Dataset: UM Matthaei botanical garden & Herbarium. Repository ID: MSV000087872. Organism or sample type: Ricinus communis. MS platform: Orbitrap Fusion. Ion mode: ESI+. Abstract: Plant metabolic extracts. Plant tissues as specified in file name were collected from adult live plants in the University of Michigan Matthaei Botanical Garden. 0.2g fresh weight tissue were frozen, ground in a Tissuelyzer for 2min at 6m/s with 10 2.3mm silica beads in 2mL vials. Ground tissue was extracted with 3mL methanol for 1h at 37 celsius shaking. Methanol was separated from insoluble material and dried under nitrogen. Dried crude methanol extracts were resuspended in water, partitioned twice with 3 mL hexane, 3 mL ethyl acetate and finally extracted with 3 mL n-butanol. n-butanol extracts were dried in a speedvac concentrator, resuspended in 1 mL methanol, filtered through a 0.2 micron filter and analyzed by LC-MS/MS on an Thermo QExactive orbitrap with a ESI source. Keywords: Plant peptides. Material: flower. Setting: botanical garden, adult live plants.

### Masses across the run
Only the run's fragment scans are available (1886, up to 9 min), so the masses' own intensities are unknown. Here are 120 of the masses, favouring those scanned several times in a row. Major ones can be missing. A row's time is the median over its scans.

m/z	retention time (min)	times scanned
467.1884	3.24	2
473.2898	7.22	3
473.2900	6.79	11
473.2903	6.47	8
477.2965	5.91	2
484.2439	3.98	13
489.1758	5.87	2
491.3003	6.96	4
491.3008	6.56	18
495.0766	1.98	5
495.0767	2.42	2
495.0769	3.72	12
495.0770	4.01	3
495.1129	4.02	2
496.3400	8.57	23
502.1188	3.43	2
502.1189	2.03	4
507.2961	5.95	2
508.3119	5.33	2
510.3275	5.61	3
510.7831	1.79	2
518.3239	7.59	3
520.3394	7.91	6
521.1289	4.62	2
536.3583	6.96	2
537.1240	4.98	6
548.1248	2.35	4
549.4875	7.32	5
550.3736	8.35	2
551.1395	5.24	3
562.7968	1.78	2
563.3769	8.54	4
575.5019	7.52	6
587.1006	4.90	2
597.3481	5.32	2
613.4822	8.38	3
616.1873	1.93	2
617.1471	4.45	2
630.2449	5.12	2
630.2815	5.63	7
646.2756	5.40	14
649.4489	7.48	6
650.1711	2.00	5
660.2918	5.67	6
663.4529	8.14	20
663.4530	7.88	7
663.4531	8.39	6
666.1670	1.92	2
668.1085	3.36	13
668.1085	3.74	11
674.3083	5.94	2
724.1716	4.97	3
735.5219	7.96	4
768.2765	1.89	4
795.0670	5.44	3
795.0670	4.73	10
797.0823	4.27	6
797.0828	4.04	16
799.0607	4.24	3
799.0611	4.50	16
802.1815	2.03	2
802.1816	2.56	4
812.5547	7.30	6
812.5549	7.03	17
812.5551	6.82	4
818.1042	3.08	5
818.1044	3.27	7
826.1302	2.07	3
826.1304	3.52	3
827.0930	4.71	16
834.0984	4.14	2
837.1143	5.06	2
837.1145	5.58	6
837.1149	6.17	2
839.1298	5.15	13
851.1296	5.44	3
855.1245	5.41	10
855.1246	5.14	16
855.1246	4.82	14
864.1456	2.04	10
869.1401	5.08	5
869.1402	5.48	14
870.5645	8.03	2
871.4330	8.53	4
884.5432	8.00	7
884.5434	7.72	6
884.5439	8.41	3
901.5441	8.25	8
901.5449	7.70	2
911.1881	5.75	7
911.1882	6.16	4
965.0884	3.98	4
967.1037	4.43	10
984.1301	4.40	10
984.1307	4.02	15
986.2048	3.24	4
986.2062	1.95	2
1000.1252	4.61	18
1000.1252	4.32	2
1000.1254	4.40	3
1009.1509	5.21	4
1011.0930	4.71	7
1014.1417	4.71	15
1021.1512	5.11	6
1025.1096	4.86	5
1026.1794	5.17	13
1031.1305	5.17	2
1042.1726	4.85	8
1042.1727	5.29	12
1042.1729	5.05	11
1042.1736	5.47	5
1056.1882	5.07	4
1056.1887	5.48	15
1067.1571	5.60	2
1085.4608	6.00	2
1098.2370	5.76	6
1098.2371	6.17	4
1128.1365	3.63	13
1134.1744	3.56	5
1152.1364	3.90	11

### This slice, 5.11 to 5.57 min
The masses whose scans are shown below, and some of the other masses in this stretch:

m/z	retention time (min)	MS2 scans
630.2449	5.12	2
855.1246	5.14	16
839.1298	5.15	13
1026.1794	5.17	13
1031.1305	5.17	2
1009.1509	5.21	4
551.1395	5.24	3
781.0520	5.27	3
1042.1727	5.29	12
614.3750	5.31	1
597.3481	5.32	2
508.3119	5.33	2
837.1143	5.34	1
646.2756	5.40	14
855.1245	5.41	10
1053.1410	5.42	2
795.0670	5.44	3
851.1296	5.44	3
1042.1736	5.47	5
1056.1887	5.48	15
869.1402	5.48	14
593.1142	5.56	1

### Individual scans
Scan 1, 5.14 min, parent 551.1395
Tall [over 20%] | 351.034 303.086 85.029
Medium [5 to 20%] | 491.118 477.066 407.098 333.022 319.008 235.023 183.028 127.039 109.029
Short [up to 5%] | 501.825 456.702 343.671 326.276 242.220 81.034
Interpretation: Ion C25H27O14+, likely [M+H]+ of C25H26O14; structure open. (p = 0.74).
Fragment ions: 491.118 C23H23O12+ (loss of C2H4O2); 477.066 C21H17O13+ (loss of C4H10O); 407.098 C19H19O10+; 351.034 C15H11O10+; 303.086 C16H15O6+; 235.023 C11H7O6+; 183.028 C8H7O5+; 109.029 C6H5O2+; 85.029 C4H5O2+

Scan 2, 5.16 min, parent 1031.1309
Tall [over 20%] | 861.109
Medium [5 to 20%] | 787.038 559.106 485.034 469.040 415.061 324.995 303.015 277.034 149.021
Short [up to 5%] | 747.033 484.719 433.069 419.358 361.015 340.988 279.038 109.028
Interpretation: Ion formula probably C45H36NaO27+. (p = 0.80). Class: Tannins. This ion alone may not settle the call.
Fragment ions: 861.109 C38H30NaO22+; 361.015 C14H10NaO10+; 277.034 C13H9O7+; 149.021 C6H6NaO3+

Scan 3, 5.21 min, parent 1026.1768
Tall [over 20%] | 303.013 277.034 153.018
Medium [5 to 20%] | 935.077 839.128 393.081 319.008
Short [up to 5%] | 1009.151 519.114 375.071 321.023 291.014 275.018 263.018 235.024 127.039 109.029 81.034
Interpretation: Ion formula probably C45H40NO27+. (p = 0.51).
Fragment ions: 839.128 C38H31O22+; 393.081 C18H17O10+; 277.034 C13H9O7+; 153.018 C7H5O4+; 109.029 C6H5O2+

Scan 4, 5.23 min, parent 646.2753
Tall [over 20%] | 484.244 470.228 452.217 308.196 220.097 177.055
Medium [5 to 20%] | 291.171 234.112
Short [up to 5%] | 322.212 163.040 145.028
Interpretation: Ion C35H40N3O9+, likely [M+H]+ of C35H39N3O9; structure open. (p = 1.00).
Fragment ions: 484.244 C26H34N3O6+; 470.228 C25H32N3O6+; 452.217 C25H30N3O5+; 308.196 C16H26N3O3+; 291.171 C16H23N2O3+; 234.112 C13H16NO3+; 220.097 C12H14NO3+; 177.055 C10H9O3+
Chance of each structure for C35H39N3O9 [M+H]+: COc1cc(C=CC(=O)NCCCN(CCCCNC(=O)C=Cc2ccc(O)c(O)c2)C(=O)C=Cc2ccc(O)c(O)c2)ccc1O, p=27%; COc1cc(C=CC(=O)NCCCCN(CCCNC(=O)C=Cc2ccc(O)c(O)c2)C(=O)C=Cc2ccc(O)c(O)c2)ccc1O (in silico), p=9%; other, p=64%

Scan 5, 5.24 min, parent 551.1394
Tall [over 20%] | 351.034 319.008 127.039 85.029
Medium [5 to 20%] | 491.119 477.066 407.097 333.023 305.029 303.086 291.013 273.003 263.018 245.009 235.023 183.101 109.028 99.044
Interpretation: Ion C25H27O14+, likely [M+H]+ of C25H26O14; structure open. (p = 0.74).
Fragment ions: 491.119 C23H23O12+ (loss of C2H4O2); 477.066 C21H17O13+ (loss of C4H10O); 407.097 C19H19O10+; 351.034 C15H11O10+; 333.023 C15H9O9+; 305.029 C14H9O8+; 303.086 C16H15O6+; 291.013 C13H7O8+; 263.018 C12H7O7+; 235.023 C11H7O6+; 183.101 C10H15O3+; 109.028 C6H5O2+; 99.044 C5H7O2+; 85.029 C4H5O2+

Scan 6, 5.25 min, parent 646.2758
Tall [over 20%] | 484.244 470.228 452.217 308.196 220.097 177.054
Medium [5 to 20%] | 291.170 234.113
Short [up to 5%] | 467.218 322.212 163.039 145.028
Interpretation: Ion C35H40N3O9+, likely [M+H]+ of C35H39N3O9; structure open. (p = 1.00). Class: Cinnamic acids and derivatives.
Fragment ions: 484.244 C26H34N3O6+; 470.228 C25H32N3O6+; 452.217 C25H30N3O5+; 308.196 C16H26N3O3+; 291.170 C16H23N2O3+; 234.113 C13H16NO3+; 220.097 C12H14NO3+; 177.054 C10H9O3+
Chance of each structure for C35H39N3O9 [M+H]+: COc1cc(C=CC(=O)NCCCN(CCCCNC(=O)C=Cc2ccc(O)c(O)c2)C(=O)C=Cc2ccc(O)c(O)c2)ccc1O, p=27%; COc1cc(C=CC(=O)NCCCCN(CCCNC(=O)C=Cc2ccc(O)c(O)c2)C(=O)C=Cc2ccc(O)c(O)c2)ccc1O (in silico), p=9%; other, p=64%

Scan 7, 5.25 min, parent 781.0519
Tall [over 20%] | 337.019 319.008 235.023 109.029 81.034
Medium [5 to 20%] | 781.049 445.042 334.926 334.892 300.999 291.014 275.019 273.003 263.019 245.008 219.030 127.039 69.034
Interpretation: The ion is C34H21O22+. (p = 0.97).
Fragment ions: 781.049 precursor; 445.042 C20H13O12+; 337.019 C14H9O10+; 291.014 C13H7O8+; 275.019 C13H7O7+; 263.019 C12H7O7+; 235.023 C11H7O6+; 109.029 C6H5O2+; 81.034 C5H5O+; 69.034 C4H5O+

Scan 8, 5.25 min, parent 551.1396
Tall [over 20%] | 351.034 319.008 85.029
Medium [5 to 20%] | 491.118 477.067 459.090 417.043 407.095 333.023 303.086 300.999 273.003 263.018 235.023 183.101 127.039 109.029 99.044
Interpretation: Ion C25H27O14+, likely [M+H]+ of C25H26O14; structure open. (p = 0.75).
Fragment ions: 491.118 C23H23O12+ (loss of C2H4O2); 477.067 C21H17O13+ (loss of C4H10O); 459.090 C22H19O11+ (loss of C3H8O3); 417.043 C19H13O11+; 351.034 C15H11O10+; 333.023 C15H9O9+; 303.086 C16H15O6+; 263.018 C12H7O7+; 235.023 C11H7O6+; 183.101 C10H15O3+; 109.029 C6H5O2+; 99.044 C5H7O2+; 85.029 C4H5O2+

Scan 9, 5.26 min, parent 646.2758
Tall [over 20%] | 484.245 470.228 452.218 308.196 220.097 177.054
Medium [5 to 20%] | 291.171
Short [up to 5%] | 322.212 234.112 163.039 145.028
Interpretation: Ion C35H40N3O9+, likely [M+H]+ of C35H39N3O9; structure open. (p = 0.99). Class: Cinnamic acids and derivatives.
Fragment ions: 484.245 C26H34N3O6+; 470.228 C25H32N3O6+; 452.218 C25H30N3O5+; 308.196 C16H26N3O3+; 291.171 C16H23N2O3+; 220.097 C12H14NO3+; 177.054 C10H9O3+
Chance of each structure for C35H39N3O9 [M+H]+: COc1cc(C=CC(=O)NCCCN(CCCCNC(=O)C=Cc2ccc(O)c(O)c2)C(=O)C=Cc2ccc(O)c(O)c2)ccc1O, p=27%; COc1cc(C=CC(=O)NCCCCN(CCCNC(=O)C=Cc2ccc(O)c(O)c2)C(=O)C=Cc2ccc(O)c(O)c2)ccc1O (in silico), p=9%; other, p=64%

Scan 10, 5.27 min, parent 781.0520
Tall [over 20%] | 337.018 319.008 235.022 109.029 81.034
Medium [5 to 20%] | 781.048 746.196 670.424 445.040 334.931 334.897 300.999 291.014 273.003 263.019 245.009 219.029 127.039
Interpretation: The ion is C34H21O22+. (p = 0.97). Class: Tannins.
Fragment ions: 781.048 precursor; 445.040 C20H13O12+; 337.018 C14H9O10+; 291.014 C13H7O8+; 263.019 C12H7O7+; 235.022 C11H7O6+; 219.029 C11H7O5+; 109.029 C6H5O2+; 81.034 C5H5O+

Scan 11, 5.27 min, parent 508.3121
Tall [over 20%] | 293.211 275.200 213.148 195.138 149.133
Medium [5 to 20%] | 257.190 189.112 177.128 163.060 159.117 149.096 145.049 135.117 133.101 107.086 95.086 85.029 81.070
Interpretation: Ion C24H46NO10+, likely [M+NH4]+ of C24H42O10; structure open. (p = 0.96).
Fragment ions: 275.200 C18H27O2+; 257.190 C18H25O+; 213.148 C12H21O3+; 195.138 C12H19O2+; 189.112 C9H17O4+; 177.128 C12H17O+; 163.060 C6H11O5+; 159.117 C12H15+; 149.133 C11H17+; 149.096 C10H13O+; 145.049 C6H9O4+; 135.117 C10H15+; 133.101 C10H13+; 107.086 C8H11+; 95.086 C7H11+; 85.029 C4H5O2+; 81.070 C6H9+

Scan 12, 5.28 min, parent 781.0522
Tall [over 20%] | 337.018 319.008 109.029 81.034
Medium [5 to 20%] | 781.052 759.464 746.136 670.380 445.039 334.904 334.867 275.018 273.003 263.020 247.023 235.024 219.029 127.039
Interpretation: The ion is C34H21O22+. (p = 0.97). Class: Tannins.
Fragment ions: 781.052 precursor; 445.039 C20H13O12+; 337.018 C14H9O10+; 275.018 C13H7O7+; 247.023 C12H7O6+; 235.024 C11H7O6+; 219.029 C11H7O5+; 109.029 C6H5O2+; 81.034 C5H5O+

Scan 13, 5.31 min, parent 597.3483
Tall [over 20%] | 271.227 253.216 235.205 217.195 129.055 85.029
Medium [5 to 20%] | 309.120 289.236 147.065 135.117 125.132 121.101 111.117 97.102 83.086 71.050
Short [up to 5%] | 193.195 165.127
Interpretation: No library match. Candidate ion formulas, none certain: C28H53O13+, score 0.72. The first would be C28H52O13 as [M+H]+. Under C28H53O13+: peaks explained: 289.236 C16H33O4+, 271.227 C16H31O3+, 253.216 C16H29O2+, 235.205 C16H27O+, 217.195 C16H25+, 193.195 C14H25+, 165.127 C11H17O+, 147.065 C6H11O4+, 135.117 C10H15+, 129.055 C6H9O3+, 125.132 C9H17+, 121.101 C9H13+, 111.117 C8H15+, 97.102 C7H13+, 85.029 C4H5O2+, 83.086 C6H11+, 71.050 C4H7O+.

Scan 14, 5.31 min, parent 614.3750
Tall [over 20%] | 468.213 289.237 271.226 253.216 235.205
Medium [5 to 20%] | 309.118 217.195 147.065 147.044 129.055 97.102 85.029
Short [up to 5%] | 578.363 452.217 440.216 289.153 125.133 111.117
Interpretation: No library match. No confident formula. Small ions: 129.055 C6H9O3+, 97.102 C7H13+, 85.029 C4H5O2+.

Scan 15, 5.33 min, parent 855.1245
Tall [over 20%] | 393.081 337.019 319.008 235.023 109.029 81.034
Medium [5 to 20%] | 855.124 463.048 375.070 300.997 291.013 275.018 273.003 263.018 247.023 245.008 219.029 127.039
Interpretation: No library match. No confident formula. Small ions: 109.029 C6H5O2+, 81.034 C5H5O+.

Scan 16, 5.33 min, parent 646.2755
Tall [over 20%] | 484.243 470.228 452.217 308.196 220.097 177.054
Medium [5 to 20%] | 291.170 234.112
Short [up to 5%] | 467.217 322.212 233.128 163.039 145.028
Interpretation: Ion C35H40N3O9+, likely [M+H]+ of C35H39N3O9; structure open. (p = 1.00).
Fragment ions: 484.243 C26H34N3O6+; 470.228 C25H32N3O6+; 452.217 C25H30N3O5+; 322.212 C17H28N3O3+; 308.196 C16H26N3O3+; 291.170 C16H23N2O3+; 234.112 C13H16NO3+; 220.097 C12H14NO3+; 177.054 C10H9O3+
Chance of each structure for C35H39N3O9 [M+H]+: COc1cc(C=CC(=O)NCCCN(CCCCNC(=O)C=Cc2ccc(O)c(O)c2)C(=O)C=Cc2ccc(O)c(O)c2)ccc1O, p=27%; COc1cc(C=CC(=O)NCCCCN(CCCNC(=O)C=Cc2ccc(O)c(O)c2)C(=O)C=Cc2ccc(O)c(O)c2)ccc1O (in silico), p=9%; other, p=64%

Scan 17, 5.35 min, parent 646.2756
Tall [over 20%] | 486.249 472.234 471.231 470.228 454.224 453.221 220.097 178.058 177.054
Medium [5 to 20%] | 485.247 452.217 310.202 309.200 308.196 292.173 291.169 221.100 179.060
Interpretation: Ion C35H40N3O9+, likely [M+H]+ of C35H39N3O9; structure open. (p = 0.98). Class: Cinnamic acids and derivatives.
Fragment ions: 486.249 C27H36NO7+; 472.234 C26H34NO7+; 470.228 C25H32N3O6+; 454.224 C26H32NO6+; 452.217 C25H30N3O5+; 310.202 C17H28NO4+; 308.196 C16H26N3O3+; 220.097 C12H14NO3+; 177.054 C10H9O3+
Chance of each structure for C35H39N3O9 [M+H]+: COc1cc(C=CC(=O)NCCCN(CCCCNC(=O)C=Cc2ccc(O)c(O)c2)C(=O)C=Cc2ccc(O)c(O)c2)ccc1O, p=21%; COc1cc(C=CC(=O)NCCCCN(CCCNC(=O)C=Cc2ccc(O)c(O)c2)C(=O)C=Cc2ccc(O)c(O)c2)ccc1O (in silico), p=5%; COc1cc(C=CC(=O)N(CCCCNC(=O)C=Cc2ccc(O)c(O)c2)CCCNC(=O)C=Cc2ccc(O)c(O)c2)ccc1O (in silico), p=5%; other, p=69%

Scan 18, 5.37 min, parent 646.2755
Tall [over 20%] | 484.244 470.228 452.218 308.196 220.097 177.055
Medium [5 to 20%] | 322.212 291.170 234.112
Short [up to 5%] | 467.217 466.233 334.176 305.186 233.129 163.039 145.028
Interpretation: Ion C35H40N3O9+, likely [M+H]+ of C35H39N3O9; structure open. (p = 1.00). Class: Cinnamic acids and derivatives.
Fragment ions: 484.244 C26H34N3O6+; 470.228 C25H32N3O6+; 466.233 C26H32N3O5+; 452.218 C25H30N3O5+; 322.212 C17H28N3O3+; 308.196 C16H26N3O3+; 291.170 C16H23N2O3+; 234.112 C13H16NO3+; 220.097 C12H14NO3+; 177.055 C10H9O3+; 163.039 C9H7O3+
Chance of each structure for C35H39N3O9 [M+H]+: COc1cc(C=CC(=O)NCCCN(CCCCNC(=O)C=Cc2ccc(O)c(O)c2)C(=O)C=Cc2ccc(O)c(O)c2)ccc1O, p=27%; COc1cc(C=CC(=O)NCCCCN(CCCNC(=O)C=Cc2ccc(O)c(O)c2)C(=O)C=Cc2ccc(O)c(O)c2)ccc1O (in silico), p=9%; other, p=64%

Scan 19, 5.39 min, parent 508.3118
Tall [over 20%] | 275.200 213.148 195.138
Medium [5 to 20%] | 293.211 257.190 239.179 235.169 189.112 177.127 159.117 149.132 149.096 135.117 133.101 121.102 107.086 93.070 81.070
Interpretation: Ion C24H46NO10+, likely [M+NH4]+ of C24H42O10; structure open. (p = 0.97). Class: Fatty Acyls.
Fragment ions: 275.200 C18H27O2+; 257.190 C18H25O+; 239.179 C18H23+; 235.169 C15H23O2+; 213.148 C12H21O3+; 195.138 C12H19O2+; 189.112 C9H17O4+; 177.127 C12H17O+; 159.117 C12H15+; 149.132 C11H17+; 149.096 C10H13O+; 135.117 C10H15+; 133.101 C10H13+; 121.102 C9H13+; 107.086 C8H11+; 93.070 C7H9+; 81.070 C6H9+

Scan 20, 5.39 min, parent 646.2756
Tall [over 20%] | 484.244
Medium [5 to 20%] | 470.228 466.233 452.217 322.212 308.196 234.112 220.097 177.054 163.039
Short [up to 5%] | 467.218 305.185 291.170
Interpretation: Ion C35H40N3O9+, likely [M+H]+ of C35H39N3O9; structure open. (p = 0.99).
Fragment ions: 484.244 C26H34N3O6+; 470.228 C25H32N3O6+; 466.233 C26H32N3O5+; 452.217 C25H30N3O5+; 322.212 C17H28N3O3+; 308.196 C16H26N3O3+; 291.170 C16H23N2O3+; 234.112 C13H16NO3+; 220.097 C12H14NO3+; 177.054 C10H9O3+; 163.039 C9H7O3+
Chance of each structure for C35H39N3O9 [M+H]+: COc1cc(C=CC(=O)NCCCN(CCCCNC(=O)C=Cc2ccc(O)c(O)c2)C(=O)C=Cc2ccc(O)c(O)c2)ccc1O, p=27%; COc1cc(C=CC(=O)NCCCCN(CCCNC(=O)C=Cc2ccc(O)c(O)c2)C(=O)C=Cc2ccc(O)c(O)c2)ccc1O (in silico), p=9%; other, p=64%

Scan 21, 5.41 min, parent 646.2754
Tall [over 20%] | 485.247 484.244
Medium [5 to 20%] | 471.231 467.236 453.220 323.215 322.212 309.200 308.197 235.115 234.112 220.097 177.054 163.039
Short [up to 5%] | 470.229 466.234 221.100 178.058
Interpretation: Ion C35H40N3O9+, likely [M+H]+ of C35H39N3O9; structure open. (p = 0.99). Class: Cinnamic acids and derivatives.
Fragment ions: 484.244 C26H34N3O6+; 471.231 C34H31O2+; 470.229 C25H32N3O6+; 453.220 C34H29O+; 322.212 C17H28N3O3+; 308.197 C16H26N3O3+; 234.112 C13H16NO3+; 220.097 C12H14NO3+; 177.054 C10H9O3+; 163.039 C9H7O3+
Chance of each structure for C35H39N3O9 [M+H]+: COc1cc(C=CC(=O)NCCCN(CCCCNC(=O)C=Cc2ccc(O)c(O)c2)C(=O)C=Cc2ccc(O)c(O)c2)ccc1O, p=14%; COc1cc(C=CC(=O)NCCCCN(CCCNC(=O)C=Cc2ccc(O)c(O)c2)C(=O)C=Cc2ccc(O)c(O)c2)ccc1O (in silico), p=6%; other, p=80%

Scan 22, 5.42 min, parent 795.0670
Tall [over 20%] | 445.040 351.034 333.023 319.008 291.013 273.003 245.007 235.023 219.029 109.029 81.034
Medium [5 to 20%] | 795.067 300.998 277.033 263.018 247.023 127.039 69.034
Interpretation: Ion formula probably C35H23O22+. (p = 0.84). Class: Tannins.
Fragment ions: 795.067 precursor; 445.040 C20H13O12+; 351.034 C15H11O10+; 333.023 C15H9O9+; 291.013 C13H7O8+; 277.033 C13H9O7+; 263.018 C12H7O7+; 247.023 C12H7O6+; 235.023 C11H7O6+; 219.029 C11H7O5+; 109.029 C6H5O2+; 81.034 C5H5O+; 69.034 C4H5O+

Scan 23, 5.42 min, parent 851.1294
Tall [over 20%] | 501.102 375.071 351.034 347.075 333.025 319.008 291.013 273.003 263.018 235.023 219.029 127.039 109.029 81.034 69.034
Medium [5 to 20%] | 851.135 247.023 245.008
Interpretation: Ion formula probably C39H31O22+. (p = 0.63).
Fragment ions: 851.135 precursor; 501.102 C24H21O12+; 375.071 C18H15O9+; 351.034 C15H11O10+; 347.075 C17H15O8+; 333.025 C15H9O9+; 291.013 C13H7O8+; 263.018 C12H7O7+; 247.023 C12H7O6+; 235.023 C11H7O6+; 219.029 C11H7O5+; 109.029 C6H5O2+; 81.034 C5H5O+; 69.034 C4H5O+

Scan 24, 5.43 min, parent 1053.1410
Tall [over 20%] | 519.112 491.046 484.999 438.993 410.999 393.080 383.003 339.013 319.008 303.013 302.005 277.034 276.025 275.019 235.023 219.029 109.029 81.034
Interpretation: Ion formula probably C46H37O29+. (p = 0.63).
Fragment ions: 519.112 C24H23O13+; 491.046 C21H15O14+; 393.080 C18H17O10+; 277.034 C13H9O7+; 276.025 C13H8O7+•; 275.019 C13H7O7+; 235.023 C11H7O6+; 219.029 C11H7O5+; 109.029 C6H5O2+; 81.034 C5H5O+

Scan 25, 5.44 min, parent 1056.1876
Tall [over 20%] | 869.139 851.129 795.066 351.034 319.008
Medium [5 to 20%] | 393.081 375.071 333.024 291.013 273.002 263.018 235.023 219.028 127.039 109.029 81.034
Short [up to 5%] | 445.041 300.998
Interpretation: Ion formula probably C46H42NO28+. (p = 0.59).
Fragment ions: 869.139 C39H33O23+; 851.129 C39H31O22+; 795.066 C35H23O22+; 445.041 C20H13O12+; 393.081 C18H17O10+; 375.071 C18H15O9+; 351.034 C15H11O10+; 333.024 C15H9O9+; 291.013 C13H7O8+; 263.018 C12H7O7+; 235.023 C11H7O6+; 219.028 C11H7O5+; 109.029 C6H5O2+; 81.034 C5H5O+

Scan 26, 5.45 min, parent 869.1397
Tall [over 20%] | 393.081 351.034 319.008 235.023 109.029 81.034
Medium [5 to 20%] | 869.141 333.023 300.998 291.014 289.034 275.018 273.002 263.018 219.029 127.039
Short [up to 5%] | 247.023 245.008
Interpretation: Ion formula probably C39H33O23+. (p = 0.89). Class: Tannins.
Fragment ions: 869.141 precursor; 393.081 C18H17O10+; 351.034 C15H11O10+; 333.023 C15H9O9+; 291.014 C13H7O8+; 289.034 C14H9O7+; 275.018 C13H7O7+; 263.018 C12H7O7+; 247.023 C12H7O6+; 235.023 C11H7O6+; 219.029 C11H7O5+; 109.029 C6H5O2+; 81.034 C5H5O+

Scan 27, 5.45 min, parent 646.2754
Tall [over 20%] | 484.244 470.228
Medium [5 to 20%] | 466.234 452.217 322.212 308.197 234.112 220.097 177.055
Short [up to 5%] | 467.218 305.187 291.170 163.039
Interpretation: Ion C35H40N3O9+, likely [M+H]+ of C35H39N3O9; structure open. (p = 0.99).
Fragment ions: 484.244 C26H34N3O6+; 470.228 C25H32N3O6+; 466.234 C26H32N3O5+; 452.217 C25H30N3O5+; 322.212 C17H28N3O3+; 308.197 C16H26N3O3+; 291.170 C16H23N2O3+; 234.112 C13H16NO3+; 220.097 C12H14NO3+; 177.055 C10H9O3+; 163.039 C9H7O3+
Chance of each structure for C35H39N3O9 [M+H]+: COc1cc(C=CC(=O)NCCCN(CCCCNC(=O)C=Cc2ccc(O)c(O)c2)C(=O)C=Cc2ccc(O)c(O)c2)ccc1O, p=27%; COc1cc(C=CC(=O)NCCCCN(CCCNC(=O)C=Cc2ccc(O)c(O)c2)C(=O)C=Cc2ccc(O)c(O)c2)ccc1O (in silico), p=9%; other, p=64%

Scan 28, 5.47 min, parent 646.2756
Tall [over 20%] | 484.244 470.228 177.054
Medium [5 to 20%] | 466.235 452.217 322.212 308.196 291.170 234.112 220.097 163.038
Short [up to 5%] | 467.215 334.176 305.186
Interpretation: Ion C35H40N3O9+, likely [M+H]+ of C35H39N3O9; structure open. (p = 1.00). Class: Cinnamic acids and derivatives.
Fragment ions: 484.244 C26H34N3O6+; 470.228 C25H32N3O6+; 452.217 C25H30N3O5+; 322.212 C17H28N3O3+; 308.196 C16H26N3O3+; 291.170 C16H23N2O3+; 234.112 C13H16NO3+; 220.097 C12H14NO3+; 177.054 C10H9O3+; 163.038 C9H7O3+
Chance of each structure for C35H39N3O9 [M+H]+: COc1cc(C=CC(=O)NCCCN(CCCCNC(=O)C=Cc2ccc(O)c(O)c2)C(=O)C=Cc2ccc(O)c(O)c2)ccc1O, p=27%; COc1cc(C=CC(=O)NCCCCN(CCCNC(=O)C=Cc2ccc(O)c(O)c2)C(=O)C=Cc2ccc(O)c(O)c2)ccc1O (in silico), p=9%; other, p=64%

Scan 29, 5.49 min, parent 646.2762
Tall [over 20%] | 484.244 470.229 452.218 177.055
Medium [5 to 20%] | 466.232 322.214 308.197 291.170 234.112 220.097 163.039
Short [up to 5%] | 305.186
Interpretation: Ion C35H40N3O9+, likely [M+H]+ of C35H39N3O9; structure open. (p = 1.00). Class: Cinnamic acids and derivatives.
Fragment ions: 484.244 C26H34N3O6+; 470.229 C25H32N3O6+; 466.232 C26H32N3O5+; 452.218 C25H30N3O5+; 308.197 C16H26N3O3+; 291.170 C16H23N2O3+; 234.112 C13H16NO3+; 220.097 C12H14NO3+; 177.055 C10H9O3+; 163.039 C9H7O3+
Chance of each structure for C35H39N3O9 [M+H]+: COc1cc(C=CC(=O)NCCCN(CCCCNC(=O)C=Cc2ccc(O)c(O)c2)C(=O)C=Cc2ccc(O)c(O)c2)ccc1O, p=27%; COc1cc(C=CC(=O)NCCCCN(CCCNC(=O)C=Cc2ccc(O)c(O)c2)C(=O)C=Cc2ccc(O)c(O)c2)ccc1O (in silico), p=9%; other, p=64%

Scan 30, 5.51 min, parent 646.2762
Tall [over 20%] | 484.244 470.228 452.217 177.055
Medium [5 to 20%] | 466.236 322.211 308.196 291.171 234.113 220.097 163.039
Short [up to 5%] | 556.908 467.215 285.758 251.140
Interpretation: Ion C35H40N3O9+, likely [M+H]+ of C35H39N3O9; structure open. (p = 1.00). Class: Cinnamic acids and derivatives.
Fragment ions: 484.244 C26H34N3O6+; 470.228 C25H32N3O6+; 452.217 C25H30N3O5+; 322.211 C17H28N3O3+; 308.196 C16H26N3O3+; 291.171 C16H23N2O3+; 234.113 C13H16NO3+; 220.097 C12H14NO3+; 177.055 C10H9O3+; 163.039 C9H7O3+
Chance of each structure for C35H39N3O9 [M+H]+: COc1cc(C=CC(=O)NCCCN(CCCCNC(=O)C=Cc2ccc(O)c(O)c2)C(=O)C=Cc2ccc(O)c(O)c2)ccc1O, p=27%; COc1cc(C=CC(=O)NCCCCN(CCCNC(=O)C=Cc2ccc(O)c(O)c2)C(=O)C=Cc2ccc(O)c(O)c2)ccc1O (in silico), p=9%; other, p=64%

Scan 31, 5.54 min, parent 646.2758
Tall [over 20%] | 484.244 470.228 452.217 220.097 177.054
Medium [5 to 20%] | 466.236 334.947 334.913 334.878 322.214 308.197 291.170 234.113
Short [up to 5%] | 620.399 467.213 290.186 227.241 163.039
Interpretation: Ion C35H40N3O9+, likely [M+H]+ of C35H39N3O9; structure open. (p = 0.99). Class: Cinnamic acids and derivatives.
Fragment ions: 484.244 C26H34N3O6+; 470.228 C25H32N3O6+; 467.213 C33H27N2O+; 452.217 C25H30N3O5+; 308.197 C16H26N3O3+; 291.170 C16H23N2O3+; 234.113 C13H16NO3+; 220.097 C12H14NO3+; 177.054 C10H9O3+
Chance of each structure for C35H39N3O9 [M+H]+: COc1cc(C=CC(=O)NCCCN(CCCCNC(=O)C=Cc2ccc(O)c(O)c2)C(=O)C=Cc2ccc(O)c(O)c2)ccc1O, p=27%; COc1cc(C=CC(=O)NCCCCN(CCCNC(=O)C=Cc2ccc(O)c(O)c2)C(=O)C=Cc2ccc(O)c(O)c2)ccc1O (in silico), p=9%; other, p=64%

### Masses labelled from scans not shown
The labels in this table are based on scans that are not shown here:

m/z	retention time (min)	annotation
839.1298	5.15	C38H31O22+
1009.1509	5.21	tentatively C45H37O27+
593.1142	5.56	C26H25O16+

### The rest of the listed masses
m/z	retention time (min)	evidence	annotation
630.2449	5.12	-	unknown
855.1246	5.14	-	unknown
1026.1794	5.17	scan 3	tentatively C45H40NO27+
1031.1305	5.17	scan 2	tentatively C45H36NaO27+
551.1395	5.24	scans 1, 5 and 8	probably C25H26O14 [M+H]+
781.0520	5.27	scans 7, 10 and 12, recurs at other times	C34H21O22+ (perhaps background, or a peak's tail)
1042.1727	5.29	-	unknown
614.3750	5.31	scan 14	unknown
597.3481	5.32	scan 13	unknown
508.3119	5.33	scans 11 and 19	probably C24H42O10 [M+NH4]+
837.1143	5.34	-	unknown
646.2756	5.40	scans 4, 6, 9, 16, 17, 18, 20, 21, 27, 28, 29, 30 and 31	probably C35H39N3O9 [M+H]+
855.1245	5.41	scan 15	unknown
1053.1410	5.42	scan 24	tentatively C46H37O29+
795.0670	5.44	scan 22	tentatively C35H23O22+
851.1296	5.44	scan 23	tentatively C39H31O22+
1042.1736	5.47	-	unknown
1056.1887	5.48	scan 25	tentatively C46H42NO28+
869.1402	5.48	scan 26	tentatively C39H33O23+